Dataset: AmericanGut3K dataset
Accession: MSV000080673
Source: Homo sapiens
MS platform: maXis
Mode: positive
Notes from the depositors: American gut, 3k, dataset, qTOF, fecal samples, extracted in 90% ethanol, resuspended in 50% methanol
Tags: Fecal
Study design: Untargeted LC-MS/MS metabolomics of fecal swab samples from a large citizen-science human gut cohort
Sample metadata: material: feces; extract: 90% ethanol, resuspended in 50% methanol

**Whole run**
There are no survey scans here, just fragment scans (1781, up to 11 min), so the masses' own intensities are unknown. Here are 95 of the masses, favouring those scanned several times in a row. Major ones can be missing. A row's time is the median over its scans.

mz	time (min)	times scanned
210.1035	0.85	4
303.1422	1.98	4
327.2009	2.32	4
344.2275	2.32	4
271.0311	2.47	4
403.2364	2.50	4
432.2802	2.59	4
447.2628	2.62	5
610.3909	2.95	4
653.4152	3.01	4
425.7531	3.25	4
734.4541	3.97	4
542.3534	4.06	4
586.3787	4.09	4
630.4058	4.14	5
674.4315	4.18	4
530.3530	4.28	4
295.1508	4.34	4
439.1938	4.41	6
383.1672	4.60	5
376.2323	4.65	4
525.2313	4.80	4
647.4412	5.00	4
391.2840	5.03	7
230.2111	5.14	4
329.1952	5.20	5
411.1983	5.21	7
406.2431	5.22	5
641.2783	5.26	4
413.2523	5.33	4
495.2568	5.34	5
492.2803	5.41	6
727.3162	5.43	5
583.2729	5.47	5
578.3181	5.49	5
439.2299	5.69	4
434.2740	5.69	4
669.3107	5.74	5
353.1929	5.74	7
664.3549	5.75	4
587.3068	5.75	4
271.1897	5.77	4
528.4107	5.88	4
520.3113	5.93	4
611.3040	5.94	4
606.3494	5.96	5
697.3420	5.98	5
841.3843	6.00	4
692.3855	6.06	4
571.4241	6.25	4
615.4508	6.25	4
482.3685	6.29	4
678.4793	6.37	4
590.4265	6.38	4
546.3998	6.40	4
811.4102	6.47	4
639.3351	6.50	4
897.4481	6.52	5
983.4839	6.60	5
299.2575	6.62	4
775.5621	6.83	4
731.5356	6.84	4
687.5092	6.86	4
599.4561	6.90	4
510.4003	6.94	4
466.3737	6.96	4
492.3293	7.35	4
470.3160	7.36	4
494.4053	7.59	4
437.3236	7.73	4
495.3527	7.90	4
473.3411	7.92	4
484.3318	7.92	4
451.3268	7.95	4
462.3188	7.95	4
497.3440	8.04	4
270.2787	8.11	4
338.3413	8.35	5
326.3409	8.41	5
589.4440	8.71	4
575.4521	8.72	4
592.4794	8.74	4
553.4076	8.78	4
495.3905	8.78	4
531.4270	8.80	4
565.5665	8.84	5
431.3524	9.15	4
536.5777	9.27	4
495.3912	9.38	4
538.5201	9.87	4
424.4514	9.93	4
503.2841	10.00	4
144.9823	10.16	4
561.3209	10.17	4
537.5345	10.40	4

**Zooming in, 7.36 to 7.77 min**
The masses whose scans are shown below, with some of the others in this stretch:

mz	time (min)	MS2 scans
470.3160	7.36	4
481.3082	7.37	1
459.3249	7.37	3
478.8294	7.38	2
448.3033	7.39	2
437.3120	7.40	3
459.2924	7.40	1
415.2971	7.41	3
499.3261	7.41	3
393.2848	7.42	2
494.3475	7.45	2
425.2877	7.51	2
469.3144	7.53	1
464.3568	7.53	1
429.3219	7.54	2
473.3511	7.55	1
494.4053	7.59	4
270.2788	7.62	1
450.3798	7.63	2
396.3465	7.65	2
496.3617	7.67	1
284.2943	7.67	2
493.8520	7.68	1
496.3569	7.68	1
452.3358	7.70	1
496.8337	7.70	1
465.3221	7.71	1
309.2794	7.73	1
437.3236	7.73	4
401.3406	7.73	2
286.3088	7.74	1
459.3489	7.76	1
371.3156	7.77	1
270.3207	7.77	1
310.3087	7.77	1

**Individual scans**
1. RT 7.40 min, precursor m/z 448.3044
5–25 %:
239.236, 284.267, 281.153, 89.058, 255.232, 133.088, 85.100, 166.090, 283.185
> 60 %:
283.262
Tentative composition C26H42NO5+. This scan alone may not settle the call.
Fragment ions: m/z 239.236 C16H31O+; m/z 255.232 C16H31O2+ (C10H11NO3 lost); m/z 283.262 C18H35O2+ (C8H7NO3 lost)

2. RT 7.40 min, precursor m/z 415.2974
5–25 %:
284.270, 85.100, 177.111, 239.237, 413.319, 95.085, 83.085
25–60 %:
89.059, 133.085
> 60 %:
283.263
Low-mass fragments fit 95.085 C7H11+, 89.059 C4H9O2+, 85.100 C6H13+, 83.085 C6H11+. Formula: undetermined. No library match.

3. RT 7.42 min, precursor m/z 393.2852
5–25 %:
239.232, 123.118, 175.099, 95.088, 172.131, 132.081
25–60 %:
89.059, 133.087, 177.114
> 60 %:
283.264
Low-mass fragments fit 132.081 C9H10N+, 89.059 C4H9O2+. Formula: undetermined. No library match.

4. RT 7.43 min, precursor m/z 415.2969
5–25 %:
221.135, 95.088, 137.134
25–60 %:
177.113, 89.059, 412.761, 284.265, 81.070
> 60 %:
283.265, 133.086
Low-mass fragments fit 89.059 C4H9O2+, 81.070 C6H9+. Formula: undetermined. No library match.

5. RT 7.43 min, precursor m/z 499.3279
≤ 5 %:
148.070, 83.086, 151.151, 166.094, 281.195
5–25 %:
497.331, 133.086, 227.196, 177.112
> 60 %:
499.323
Low-mass fragments fit 83.086 C6H11+. Formula: undetermined. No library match.

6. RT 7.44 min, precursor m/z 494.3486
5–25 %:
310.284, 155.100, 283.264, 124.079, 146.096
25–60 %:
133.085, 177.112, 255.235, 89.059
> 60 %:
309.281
Tentative composition C28H48NO6+. This scan alone may not settle the call.

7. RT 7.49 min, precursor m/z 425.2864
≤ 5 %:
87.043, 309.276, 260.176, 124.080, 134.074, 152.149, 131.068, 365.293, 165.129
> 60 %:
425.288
Tentative composition C22H42NaO6+. This scan alone may not settle the call.

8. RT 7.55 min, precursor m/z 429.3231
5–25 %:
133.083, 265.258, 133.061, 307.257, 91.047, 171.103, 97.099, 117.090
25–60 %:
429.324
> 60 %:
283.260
Tentative composition C24H45O6+. This scan alone may not settle the call. Much of the strong signal is not assigned to this ion.

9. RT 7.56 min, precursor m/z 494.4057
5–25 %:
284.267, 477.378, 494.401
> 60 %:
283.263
Ion formula C26H56NO7+; adduct and structure open. Much of the strong signal is not assigned to this ion.

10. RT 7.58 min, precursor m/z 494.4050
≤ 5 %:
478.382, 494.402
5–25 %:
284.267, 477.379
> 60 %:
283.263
Ion formula C26H56NO7+; adduct and structure open. Much of the strong signal is not assigned to this ion.

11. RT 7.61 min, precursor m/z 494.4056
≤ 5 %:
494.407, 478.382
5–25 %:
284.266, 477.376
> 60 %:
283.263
Ion formula C26H56NO7+; adduct and structure open. Much of the strong signal is not assigned to this ion.

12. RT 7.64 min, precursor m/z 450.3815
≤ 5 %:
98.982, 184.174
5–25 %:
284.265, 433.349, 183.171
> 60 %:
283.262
Ion formula C24H52NO6+; adduct and structure open. Much of the strong signal is not assigned to this ion.

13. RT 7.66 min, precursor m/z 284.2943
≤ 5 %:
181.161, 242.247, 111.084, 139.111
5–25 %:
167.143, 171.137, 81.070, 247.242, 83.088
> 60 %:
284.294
Tentative composition C18H38NO+.

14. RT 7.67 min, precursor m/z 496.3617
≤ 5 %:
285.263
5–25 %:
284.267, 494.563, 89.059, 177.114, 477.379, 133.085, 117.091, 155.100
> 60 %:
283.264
Tentative composition C28H50NO6+. This scan alone may not settle the call.
Fragment ions: m/z 117.091 C6H13O2+; m/z 283.264 C18H35O2+

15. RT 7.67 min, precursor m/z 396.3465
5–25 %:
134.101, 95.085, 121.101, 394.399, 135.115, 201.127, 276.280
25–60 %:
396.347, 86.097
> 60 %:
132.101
Likely the lipid FA 18:1 amide of leucine (C24H45NO3, [M+H]+).
Fragment ions: m/z 86.097 C5H12N+; m/z 95.085 C7H11+; m/z 121.101 C9H13+; m/z 132.101 C6H14NO2+; m/z 201.127 C14H17O+; m/z 396.347 C24H46NO3+ precursor

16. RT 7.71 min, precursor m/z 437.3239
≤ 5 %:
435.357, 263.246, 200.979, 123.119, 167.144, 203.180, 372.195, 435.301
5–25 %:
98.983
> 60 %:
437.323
Tentative composition C24H46NaO5+. This ion alone may not settle the call.
Fragment ions: m/z 203.180 C15H23+; m/z 437.323 C24H46NaO5+ precursor

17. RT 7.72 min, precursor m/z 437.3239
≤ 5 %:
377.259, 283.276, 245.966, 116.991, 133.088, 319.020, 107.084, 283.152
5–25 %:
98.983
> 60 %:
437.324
Tentative composition C24H46NaO5+. This ion alone may not settle the call.

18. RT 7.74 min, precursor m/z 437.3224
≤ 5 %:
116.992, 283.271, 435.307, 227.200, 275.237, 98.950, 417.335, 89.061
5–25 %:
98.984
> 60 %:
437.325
Tentative composition C24H46NaO5+. This ion alone may not settle the call.
Fragment ions: m/z 227.200 C14H27O2+; m/z 437.325 C24H46NaO5+ precursor

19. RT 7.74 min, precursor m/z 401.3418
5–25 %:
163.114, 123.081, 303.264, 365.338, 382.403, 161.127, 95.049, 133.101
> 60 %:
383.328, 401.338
Ion C27H45O2+, likely [M+H]+ of C27H44O2; structure open.
Chance of each structure for C27H44O2 [M+H]+: CC(C)CCCC(C)C1CCC2C3=C(CCC21C)C1(C)CCC(O)CC1CC3=O 0.14; CC(CCC=O)C1CCC2(C)C3=C(CCC12C)C1(C)CCC(O)C(C)(C)C1CC3 0.12; CC(C)CCCC(C)C1CCC2C3=C(C(=O)CC21C)C1(C)CCC(O)CC1CC3 0.07; C=C1CCC(O)CC1=CC=C1CC(O)CC2(C)C1CCC2C(C)CCCC(C)C 0.04; CC(C)CCCC(C)C1CC2OC23C2=CCC4CC(O)CCC4(C)C2CCC13C 0.04; none of these 0.59
Fragment ions: m/z 95.049 C6H7O+; m/z 123.081 C8H11O+; m/z 383.328 C27H43O+ (H2O lost); m/z 401.338 C27H45O2+ precursor

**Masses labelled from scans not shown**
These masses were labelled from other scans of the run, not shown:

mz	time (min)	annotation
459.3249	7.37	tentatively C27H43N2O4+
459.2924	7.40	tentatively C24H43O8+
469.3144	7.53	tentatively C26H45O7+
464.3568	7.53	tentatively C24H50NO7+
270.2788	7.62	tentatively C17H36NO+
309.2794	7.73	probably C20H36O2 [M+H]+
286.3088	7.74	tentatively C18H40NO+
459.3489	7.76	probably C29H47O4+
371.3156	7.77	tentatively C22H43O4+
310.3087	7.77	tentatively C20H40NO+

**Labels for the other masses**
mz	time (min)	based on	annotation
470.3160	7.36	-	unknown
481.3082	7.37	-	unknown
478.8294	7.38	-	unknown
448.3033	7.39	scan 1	tentatively C26H42NO5+
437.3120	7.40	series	likely a PEG-type polymer or detergent, one of a series with steps of C2H4O
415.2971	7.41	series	likely a PEG-type polymer or detergent, one of a series with steps of C2H4O
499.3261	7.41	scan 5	unknown
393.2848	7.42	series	likely a PEG-type polymer or detergent, one of a series with steps of C2H4O
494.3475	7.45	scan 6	tentatively C28H48NO6+
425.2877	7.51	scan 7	tentatively C22H42NaO6+
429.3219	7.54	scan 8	tentatively C24H45O6+ (the spectrum may be mixed)
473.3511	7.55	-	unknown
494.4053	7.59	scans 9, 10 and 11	probably C26H56NO7+ (the spectrum may be mixed)
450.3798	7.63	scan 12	probably C24H52NO6+ (the spectrum may be mixed)
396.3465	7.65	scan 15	likely FA 18:1 amide of leucine, C24H45NO3 [M+H]+
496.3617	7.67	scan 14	tentatively C28H50NO6+
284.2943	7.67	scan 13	tentatively C18H38NO+
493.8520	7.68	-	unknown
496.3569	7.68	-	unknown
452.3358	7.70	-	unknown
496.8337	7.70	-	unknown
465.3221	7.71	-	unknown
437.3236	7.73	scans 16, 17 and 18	tentatively C24H46NaO5+
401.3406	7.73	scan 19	probably C27H44O2 [M+H]+
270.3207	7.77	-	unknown